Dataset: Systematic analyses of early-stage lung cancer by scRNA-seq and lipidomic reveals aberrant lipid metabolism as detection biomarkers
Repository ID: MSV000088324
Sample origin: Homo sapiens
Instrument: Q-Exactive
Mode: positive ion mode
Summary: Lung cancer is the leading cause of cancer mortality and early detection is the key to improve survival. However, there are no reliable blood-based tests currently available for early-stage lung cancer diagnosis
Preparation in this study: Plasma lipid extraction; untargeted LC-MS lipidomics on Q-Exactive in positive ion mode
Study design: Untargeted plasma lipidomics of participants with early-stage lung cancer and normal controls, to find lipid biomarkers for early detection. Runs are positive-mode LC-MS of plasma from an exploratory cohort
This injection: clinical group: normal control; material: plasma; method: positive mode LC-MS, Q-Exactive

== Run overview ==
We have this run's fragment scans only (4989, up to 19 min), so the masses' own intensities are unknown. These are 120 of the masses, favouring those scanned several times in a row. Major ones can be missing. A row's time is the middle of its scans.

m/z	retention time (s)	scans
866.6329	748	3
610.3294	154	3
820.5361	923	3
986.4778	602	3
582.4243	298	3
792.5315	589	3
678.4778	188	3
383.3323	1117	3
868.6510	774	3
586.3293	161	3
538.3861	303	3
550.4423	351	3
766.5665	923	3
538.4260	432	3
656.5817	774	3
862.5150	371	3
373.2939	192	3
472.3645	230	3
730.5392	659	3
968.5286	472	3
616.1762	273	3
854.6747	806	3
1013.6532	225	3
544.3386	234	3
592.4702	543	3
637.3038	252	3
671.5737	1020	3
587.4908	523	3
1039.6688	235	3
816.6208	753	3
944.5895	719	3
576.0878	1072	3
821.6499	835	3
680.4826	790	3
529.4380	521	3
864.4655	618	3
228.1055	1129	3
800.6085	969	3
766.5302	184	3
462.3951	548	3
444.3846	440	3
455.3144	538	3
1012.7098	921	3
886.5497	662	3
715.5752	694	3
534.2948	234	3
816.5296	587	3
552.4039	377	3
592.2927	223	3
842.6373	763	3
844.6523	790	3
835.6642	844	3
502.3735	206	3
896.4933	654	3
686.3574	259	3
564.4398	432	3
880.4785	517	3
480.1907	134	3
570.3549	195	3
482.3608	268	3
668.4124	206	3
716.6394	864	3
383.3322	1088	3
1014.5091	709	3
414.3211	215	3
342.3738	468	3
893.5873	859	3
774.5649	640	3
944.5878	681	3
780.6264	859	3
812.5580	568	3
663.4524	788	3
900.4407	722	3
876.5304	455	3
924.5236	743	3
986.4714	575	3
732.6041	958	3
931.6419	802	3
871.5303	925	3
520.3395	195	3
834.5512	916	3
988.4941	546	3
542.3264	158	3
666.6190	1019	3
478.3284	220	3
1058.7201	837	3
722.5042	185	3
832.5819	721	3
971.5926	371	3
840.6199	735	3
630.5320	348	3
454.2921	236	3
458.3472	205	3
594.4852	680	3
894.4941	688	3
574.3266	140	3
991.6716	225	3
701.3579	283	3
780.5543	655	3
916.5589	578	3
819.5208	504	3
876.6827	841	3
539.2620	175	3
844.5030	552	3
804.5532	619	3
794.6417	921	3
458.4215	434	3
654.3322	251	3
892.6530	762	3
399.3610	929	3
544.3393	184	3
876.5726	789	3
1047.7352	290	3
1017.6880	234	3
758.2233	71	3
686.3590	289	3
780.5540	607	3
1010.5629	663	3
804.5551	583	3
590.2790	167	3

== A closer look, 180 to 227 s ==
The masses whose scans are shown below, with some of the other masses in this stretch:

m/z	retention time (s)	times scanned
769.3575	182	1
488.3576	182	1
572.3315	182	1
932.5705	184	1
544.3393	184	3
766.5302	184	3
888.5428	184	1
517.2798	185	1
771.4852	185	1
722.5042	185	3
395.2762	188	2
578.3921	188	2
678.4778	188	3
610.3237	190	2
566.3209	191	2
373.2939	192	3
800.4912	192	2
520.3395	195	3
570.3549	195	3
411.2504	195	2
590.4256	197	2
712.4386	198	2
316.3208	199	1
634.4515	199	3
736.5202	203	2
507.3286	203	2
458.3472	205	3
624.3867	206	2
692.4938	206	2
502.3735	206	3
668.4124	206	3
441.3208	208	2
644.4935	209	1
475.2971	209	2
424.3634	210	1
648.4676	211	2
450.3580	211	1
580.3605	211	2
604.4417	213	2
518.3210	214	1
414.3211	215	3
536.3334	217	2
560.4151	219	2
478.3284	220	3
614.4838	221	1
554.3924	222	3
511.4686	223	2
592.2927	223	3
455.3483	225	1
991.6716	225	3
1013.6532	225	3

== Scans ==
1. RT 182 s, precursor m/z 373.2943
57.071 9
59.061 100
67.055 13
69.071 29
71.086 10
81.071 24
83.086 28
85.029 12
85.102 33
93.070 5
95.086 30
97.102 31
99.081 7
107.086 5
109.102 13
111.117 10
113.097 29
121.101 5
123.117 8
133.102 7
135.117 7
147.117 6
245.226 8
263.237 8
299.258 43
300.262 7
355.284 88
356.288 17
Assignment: Composition C21H41O5+; not identified further.
Fragment ions:
  m/z 57.071 C4H9+
  m/z 67.055 C5H7+
  m/z 69.071 C5H9+
  m/z 71.086 C5H11+
  m/z 81.071 C6H9+
  m/z 83.086 C6H11+
  m/z 85.029 C4H5O2+
  m/z 85.102 C6H13+
  m/z 93.070 C7H9+
  m/z 95.086 C7H11+
  m/z 97.102 C7H13+
  m/z 99.081 C6H11O+
  m/z 107.086 C8H11+
  m/z 109.102 C8H13+
  m/z 111.117 C8H15+
  m/z 113.097 C7H13O+
  m/z 121.101 C9H13+
  m/z 123.117 C9H15+
  m/z 133.102 C10H13+
  m/z 135.117 C10H15+
  m/z 147.117 C11H15+
  m/z 245.226 C18H29+
  m/z 263.237 C18H31O+
  m/z 299.258 C18H35O3+ (C3H6O2 lost)
  m/z 355.284 C21H39O4+ (H2O lost)

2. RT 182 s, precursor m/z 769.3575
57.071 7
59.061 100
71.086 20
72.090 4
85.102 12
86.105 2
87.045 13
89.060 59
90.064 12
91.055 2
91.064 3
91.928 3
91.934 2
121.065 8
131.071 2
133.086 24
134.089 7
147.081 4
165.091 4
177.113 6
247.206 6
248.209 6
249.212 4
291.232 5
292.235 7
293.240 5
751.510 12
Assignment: Ion formula probably C39H50N6NaO9+. The call may need more than this one scan.
Fragment ions:
  m/z 57.071 C4H9+
  m/z 59.061 C2H7N2+
  m/z 71.086 C5H11+
  m/z 85.102 C6H13+
  m/z 87.045 C4H7O2+
  m/z 121.065 C8H9O+

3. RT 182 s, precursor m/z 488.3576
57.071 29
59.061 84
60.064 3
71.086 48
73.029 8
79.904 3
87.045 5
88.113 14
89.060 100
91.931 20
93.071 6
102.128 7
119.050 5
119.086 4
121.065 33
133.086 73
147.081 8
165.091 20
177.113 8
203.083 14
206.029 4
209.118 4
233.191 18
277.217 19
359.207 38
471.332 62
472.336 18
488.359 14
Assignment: [M+NH4]+ of C26H46O7, probably CC(C)(C)CC(C)(C)c1ccc(OCCOCCOCCOCCOCCOCCO)cc1. Class: Benzene and substituted derivatives.
Fragment ions:
  m/z 57.071 C4H9+ (piece *C(C)(C)C)
  m/z 71.086 C5H11+ (piece *CC(C)(C)C)
  m/z 73.029 C3H5O2+
  m/z 87.045 C4H7O2+
  m/z 93.071 C7H9+
  m/z 119.050 C8H7O+
  m/z 121.065 C8H9O+
  m/z 147.081 C10H11O+
  m/z 165.091 C10H13O2+
  m/z 209.118 C12H17O3+
  m/z 233.191 C16H25O+ (piece *CCOc1ccc(C(C)(C)CC(C)(C)C)cc1)
  m/z 359.207 C18H31O7+ (piece *c1ccc(OCCOCCOCCOCCOCCOCCO)cc1)
  m/z 471.332 C26H47O7+ (NH3 lost)
  m/z 488.359 precursor
Chance of each structure for C26H46O7 [M+NH4]+:
  77% CC(C)(C)CC(C)(C)c1ccc(OCCOCCOCCOCCOCCOCCO)cc1
  23% not listed

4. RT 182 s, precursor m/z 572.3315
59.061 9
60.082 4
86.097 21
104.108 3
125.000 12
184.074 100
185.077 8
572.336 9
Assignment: Ion formula probably C29H51NO8P+. This ion alone may not settle the call.
Fragment ions:
  m/z 60.082 C3H10N+
  m/z 86.097 C5H12N+
  m/z 125.000 C2H6O4P+
  m/z 572.336 precursor

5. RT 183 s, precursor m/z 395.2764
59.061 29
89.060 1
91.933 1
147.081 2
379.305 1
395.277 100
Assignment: Composition C21H40NaO5+; not identified further. This ion alone may not settle the call.

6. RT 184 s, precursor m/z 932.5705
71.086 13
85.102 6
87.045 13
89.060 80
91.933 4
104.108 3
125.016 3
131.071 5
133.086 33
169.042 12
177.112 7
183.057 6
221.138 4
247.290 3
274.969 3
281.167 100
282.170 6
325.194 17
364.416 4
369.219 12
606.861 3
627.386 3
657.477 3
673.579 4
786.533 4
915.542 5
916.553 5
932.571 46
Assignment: Small ions: 89.060 C4H9O2+, 87.045 C4H7O2+, 85.102 C6H13+, 71.086 C5H11+.

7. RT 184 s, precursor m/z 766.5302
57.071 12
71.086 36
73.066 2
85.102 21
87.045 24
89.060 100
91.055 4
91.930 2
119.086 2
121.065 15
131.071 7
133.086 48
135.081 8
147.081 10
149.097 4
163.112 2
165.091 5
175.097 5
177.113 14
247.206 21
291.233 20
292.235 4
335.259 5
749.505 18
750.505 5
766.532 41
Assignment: [M+NH4]+ of C39H72O13; a weak lead is CCCCCCCCCc1ccc(OCCOCCOCCOCCOCCOCCOCCOCCOCCOCCOCCOCCO)cc1 or something close to it.
Fragment ions:
  m/z 57.071 C4H9+
  m/z 71.086 C5H11+
  m/z 85.102 C6H13+
  m/z 87.045 C4H7O2+
  m/z 89.060 C4H9O2+
  m/z 91.055 C7H7+
  m/z 121.065 C8H9O+
  m/z 131.071 C6H11O3+
  m/z 133.086 C6H13O3+
  m/z 135.081 C9H11O+
  m/z 147.081 C10H11O+
  m/z 149.097 C10H13O+
  m/z 165.091 C10H13O2+
  m/z 175.097 C8H15O4+
  m/z 177.113 C8H17O4+
  m/z 247.206 C17H27O+
  m/z 291.233 C19H31O2+
  m/z 335.259 C21H35O3+
  m/z 749.505 C39H73O13+ (NH3 lost)
  m/z 750.505 C38H72NO13+ (CH4 lost)
  m/z 766.532 precursor
Chance of each structure for C39H72O13 [M+NH4]+:
  33% CCCCCCCCCc1ccc(OCCOCCOCCOCCOCCOCCOCCOCCOCCOCCOCCOCCO)cc1
  4% CCCCCCC(C)(C)c1ccc(OCCOCCOCCOCCOCCOCCOCCOCCOCCOCCOCCOCCO)cc1
  63% not listed

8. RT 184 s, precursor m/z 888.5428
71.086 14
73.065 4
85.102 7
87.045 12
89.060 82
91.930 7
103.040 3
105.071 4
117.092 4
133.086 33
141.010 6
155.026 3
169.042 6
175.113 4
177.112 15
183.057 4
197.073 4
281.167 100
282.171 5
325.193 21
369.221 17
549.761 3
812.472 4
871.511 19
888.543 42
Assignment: Small ions: 89.060 C4H9O2+, 87.045 C4H7O2+, 85.102 C6H13+, 71.086 C5H11+.

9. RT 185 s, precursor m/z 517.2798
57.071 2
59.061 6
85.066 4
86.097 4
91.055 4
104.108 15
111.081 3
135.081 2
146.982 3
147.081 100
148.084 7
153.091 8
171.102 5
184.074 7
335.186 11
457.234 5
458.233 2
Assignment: Small ions: 104.108 C5H14NO+, 59.061 C2H7N2+.

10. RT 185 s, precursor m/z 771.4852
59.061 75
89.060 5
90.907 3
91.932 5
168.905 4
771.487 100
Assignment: Comes out with scan 7, and the two masses fit one molecule, C39H72O13, as [M+NH4]+ there and [M+Na]+ here. The ion is then C39H72NaO13+.

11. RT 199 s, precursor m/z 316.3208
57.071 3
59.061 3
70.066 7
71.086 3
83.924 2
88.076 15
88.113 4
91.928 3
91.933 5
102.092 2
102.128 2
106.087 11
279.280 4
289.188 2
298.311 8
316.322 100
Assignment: Composition C19H42NO2+; not identified further.
Fragment ions:
  m/z 57.071 C4H9+
  m/z 70.066 C4H8N+
  m/z 71.086 C5H11+
  m/z 88.076 C4H10NO+
  m/z 88.113 C5H14N+
  m/z 102.092 C5H12NO+
  m/z 102.128 C6H16N+
  m/z 106.087 C4H12NO2+
  m/z 298.311 C19H40NO+ (H2O lost)
  m/z 316.322 precursor
Chance of each structure:
  53% 2-[2-hydroxyethyl(pentadecyl)amino]ethanol, CCCCCCCCCCCCCCCN(CCO)CCO as [M+H]+
  4% FA 19:0, CCCCCCCCCCCCCCCCCCC(=O)O as [M+NH4]+
  43% not listed

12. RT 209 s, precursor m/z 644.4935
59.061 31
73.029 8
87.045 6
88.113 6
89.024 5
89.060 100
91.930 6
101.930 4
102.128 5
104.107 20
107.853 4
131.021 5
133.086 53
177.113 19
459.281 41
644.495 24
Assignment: Composition C32H70NO11+; not identified further. Class: Organooxygen compounds.
Fragment ions:
  m/z 73.029 C3H5O2+
  m/z 87.045 C4H7O2+
  m/z 89.024 C3H5O3+
  m/z 89.060 C4H9O2+
  m/z 133.086 C6H13O3+
  m/z 177.113 C8H17O4+
  m/z 459.281 C20H43O11+
  m/z 644.495 precursor

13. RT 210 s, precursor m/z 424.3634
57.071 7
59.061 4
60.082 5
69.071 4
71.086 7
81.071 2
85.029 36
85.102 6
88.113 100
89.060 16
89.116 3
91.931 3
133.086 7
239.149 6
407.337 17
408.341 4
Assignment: Composition C22H50NO6+; not identified further. Class: Organooxygen compounds.
Fragment ions:
  m/z 57.071 C4H9+
  m/z 69.071 C5H9+
  m/z 71.086 C5H11+
  m/z 85.029 C4H5O2+
  m/z 85.102 C6H13+
  m/z 239.149 C10H23O6+
  m/z 407.337 C22H47O6+ (NH3 lost)

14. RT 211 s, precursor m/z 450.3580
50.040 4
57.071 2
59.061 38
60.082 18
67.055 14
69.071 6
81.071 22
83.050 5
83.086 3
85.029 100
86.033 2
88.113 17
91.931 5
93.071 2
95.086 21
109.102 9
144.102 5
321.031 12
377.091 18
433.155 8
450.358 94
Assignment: Composition C27H48NO4+; not identified further. Class: Fatty Acyls.
Fragment ions:
  m/z 60.082 C3H10N+
  m/z 67.055 C5H7+
  m/z 69.071 C5H9+
  m/z 81.071 C6H9+
  m/z 83.050 C5H7O+
  m/z 85.029 C4H5O2+
  m/z 88.113 C5H14N+
  m/z 95.086 C7H11+
  m/z 109.102 C8H13+
  m/z 144.102 C7H14NO2+
  m/z 450.358 precursor

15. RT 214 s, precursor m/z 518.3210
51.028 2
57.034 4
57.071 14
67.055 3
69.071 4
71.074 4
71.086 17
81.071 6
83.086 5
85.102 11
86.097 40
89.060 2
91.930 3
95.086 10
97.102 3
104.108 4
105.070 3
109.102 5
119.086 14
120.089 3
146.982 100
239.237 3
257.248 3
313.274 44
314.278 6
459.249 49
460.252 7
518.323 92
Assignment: Composition C24H50NNaO7P+; not identified further. Class: Glycerophospholipids.
Fragment ions:
  m/z 57.034 C3H5O+
  m/z 57.071 C4H9+
  m/z 71.086 C5H11+
  m/z 81.071 C6H9+
  m/z 83.086 C6H11+
  m/z 85.102 C6H13+
  m/z 86.097 C5H12N+
  m/z 95.086 C7H11+
  m/z 104.108 C5H14NO+
  m/z 109.102 C8H13+
  m/z 119.086 C9H11+
  m/z 146.982 C2H5NaO4P+
  m/z 313.274 C19H37O3+
  m/z 459.249 C21H41NaO7P+ (C3H9N lost)
  m/z 518.323 precursor

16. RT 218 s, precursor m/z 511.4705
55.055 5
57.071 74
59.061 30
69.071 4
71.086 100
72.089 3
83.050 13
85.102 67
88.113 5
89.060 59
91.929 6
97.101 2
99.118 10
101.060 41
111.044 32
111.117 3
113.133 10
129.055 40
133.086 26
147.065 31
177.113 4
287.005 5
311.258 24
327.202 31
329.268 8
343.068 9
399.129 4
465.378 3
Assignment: Ion formula probably C32H63O4+. Class: Fatty Acyls.
Fragment ions:
  m/z 55.055 C4H7+
  m/z 57.071 C4H9+
  m/z 69.071 C5H9+
  m/z 71.086 C5H11+
  m/z 83.050 C5H7O+
  m/z 85.102 C6H13+
  m/z 99.118 C7H15+
  m/z 101.060 C5H9O2+
  m/z 111.044 C6H7O2+
  m/z 113.133 C8H17+
  m/z 129.055 C6H9O3+
  m/z 147.065 C6H11O4+
  m/z 311.258 C19H35O3+
  m/z 329.268 C19H37O4+

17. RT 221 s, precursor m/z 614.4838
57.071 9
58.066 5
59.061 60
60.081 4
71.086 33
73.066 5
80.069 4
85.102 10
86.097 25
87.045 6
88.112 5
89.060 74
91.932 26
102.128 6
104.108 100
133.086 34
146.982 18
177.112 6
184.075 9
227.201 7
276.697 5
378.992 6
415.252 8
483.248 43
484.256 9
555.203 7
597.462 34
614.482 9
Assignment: Composition C31H68NO10+; not identified further. Class: Organooxygen compounds.
Fragment ions:
  m/z 57.071 C4H9+
  m/z 71.086 C5H11+
  m/z 73.066 C4H9O+
  m/z 85.102 C6H13+
  m/z 87.045 C4H7O2+
  m/z 89.060 C4H9O2+
  m/z 133.086 C6H13O3+
  m/z 177.112 C8H17O4+
  m/z 227.201 C14H27O2+
  m/z 597.462 C31H65O10+ (NH3 lost)
  m/z 614.482 precursor

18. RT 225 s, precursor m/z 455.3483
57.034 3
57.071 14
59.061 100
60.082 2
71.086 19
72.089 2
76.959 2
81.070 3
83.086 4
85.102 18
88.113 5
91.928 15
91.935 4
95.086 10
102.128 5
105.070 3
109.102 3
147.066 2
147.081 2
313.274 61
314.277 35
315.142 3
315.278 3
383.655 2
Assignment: Composition C25H47N2O5+; not identified further. This ion alone may not settle the call.
Fragment ions:
  m/z 57.071 C4H9+
  m/z 59.061 C2H7N2+
  m/z 71.086 C5H11+
  m/z 83.086 C6H11+
  m/z 85.102 C6H13+
  m/z 88.113 C5H14N+
  m/z 95.086 C7H11+
  m/z 102.128 C6H16N+
  m/z 313.274 C19H37O3+

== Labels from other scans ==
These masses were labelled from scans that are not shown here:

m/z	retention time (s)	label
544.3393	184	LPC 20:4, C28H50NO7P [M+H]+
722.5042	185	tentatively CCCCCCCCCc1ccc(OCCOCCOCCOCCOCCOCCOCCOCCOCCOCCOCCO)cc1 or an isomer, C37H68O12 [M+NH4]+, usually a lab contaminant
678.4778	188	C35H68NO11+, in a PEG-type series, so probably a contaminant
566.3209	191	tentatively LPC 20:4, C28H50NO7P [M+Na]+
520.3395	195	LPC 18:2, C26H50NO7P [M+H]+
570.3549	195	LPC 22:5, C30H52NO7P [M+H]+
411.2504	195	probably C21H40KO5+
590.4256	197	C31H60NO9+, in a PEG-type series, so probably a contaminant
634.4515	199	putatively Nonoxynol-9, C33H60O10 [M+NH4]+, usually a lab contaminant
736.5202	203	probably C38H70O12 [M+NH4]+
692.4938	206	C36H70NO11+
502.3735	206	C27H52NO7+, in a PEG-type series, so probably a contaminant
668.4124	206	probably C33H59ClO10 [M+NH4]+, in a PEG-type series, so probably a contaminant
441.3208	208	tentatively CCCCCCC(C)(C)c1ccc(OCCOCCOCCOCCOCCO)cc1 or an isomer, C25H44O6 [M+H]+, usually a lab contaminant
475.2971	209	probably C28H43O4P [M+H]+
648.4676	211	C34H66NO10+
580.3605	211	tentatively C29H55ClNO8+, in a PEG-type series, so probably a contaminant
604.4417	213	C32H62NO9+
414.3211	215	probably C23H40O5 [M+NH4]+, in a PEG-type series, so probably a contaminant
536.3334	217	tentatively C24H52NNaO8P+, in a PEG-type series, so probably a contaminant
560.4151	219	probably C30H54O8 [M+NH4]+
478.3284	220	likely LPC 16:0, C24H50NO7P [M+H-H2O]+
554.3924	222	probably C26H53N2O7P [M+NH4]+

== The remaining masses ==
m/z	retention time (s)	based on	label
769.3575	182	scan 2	tentatively C39H50N6NaO9+
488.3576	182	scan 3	likely CC(C)(C)CC(C)(C)c1ccc(OCCOCCOCCOCCOCCOCCO)cc1, C26H46O7 [M+NH4]+, usually a lab contaminant
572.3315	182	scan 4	tentatively C29H51NO8P+
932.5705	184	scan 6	unassigned
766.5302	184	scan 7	tentatively CCCCCCCCCc1ccc(OCCOCCOCCOCCOCCOCCOCCOCCOCCOCCOCCOCCO)cc1 or an isomer, C39H72O13 [M+NH4]+, usually a lab contaminant
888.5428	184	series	likely an ethoxylated polymer, one of a series with steps of C2H4O
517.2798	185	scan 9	unassigned
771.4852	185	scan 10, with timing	probably [M+Na]+ of the molecule that gives 766.5302 (C39H72O13), usually a lab contaminant
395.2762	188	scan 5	probably C21H40NaO5+
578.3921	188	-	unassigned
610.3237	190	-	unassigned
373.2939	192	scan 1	C21H41O5+
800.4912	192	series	likely an ethoxylated polymer, one of a series with steps of C2H4O
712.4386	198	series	likely an ethoxylated polymer, one of a series with steps of C2H4O
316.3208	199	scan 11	C19H42NO2+
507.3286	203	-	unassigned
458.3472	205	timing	probably [M+NH4]+ of the molecule that gives 441.3208 (tentatively CCCCCCC(C)(C)c1ccc(OCCOCCOCCOCCOCCO)cc1 or an isomer), usually a lab contaminant
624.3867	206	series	likely an ethoxylated polymer, one of a series with steps of C2H4O
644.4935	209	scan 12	C32H70NO11+
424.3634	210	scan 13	C22H50NO6+
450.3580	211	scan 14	C27H48NO4+
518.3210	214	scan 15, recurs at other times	C24H50NNaO7P+ (perhaps background, or a peak's tail)
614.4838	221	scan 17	C31H68NO10+
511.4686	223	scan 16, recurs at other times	tentatively C32H63O4+ (perhaps background, or a peak's tail)
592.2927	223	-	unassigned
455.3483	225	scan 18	probably C25H47N2O5+
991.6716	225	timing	probably [2M+H]+ of the molecule that gives 478.3284 (likely LPC 16:0)
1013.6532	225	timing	probably [2M+Na]+ of the molecule that gives 478.3284 (likely LPC 16:0)

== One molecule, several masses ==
- At 184 s, 2 masses probably come from one molecule, tentatively CCCCCCCCCc1ccc(OCCOCCOCCOCCOCCOCCOCCOCCOCCOCCOCCOCCO)cc1 or an isomer (C39H72O13), usually a lab contaminant: 766.5302 [M+NH4]+ and 771.4852 [M+Na]+.
- At 208 s, 2 masses probably come from one molecule, tentatively CCCCCCC(C)(C)c1ccc(OCCOCCOCCOCCOCCO)cc1 or an isomer (C25H44O6), usually a lab contaminant: 441.3208 [M+H]+ and 458.3472 [M+NH4]+.
- At 220 s, 3 masses probably come from one molecule, likely LPC 16:0 (C24H50NO7P): 478.3284 [M+H-H2O]+, 991.6716 [2M+H]+ and 1013.6532 [2M+Na]+.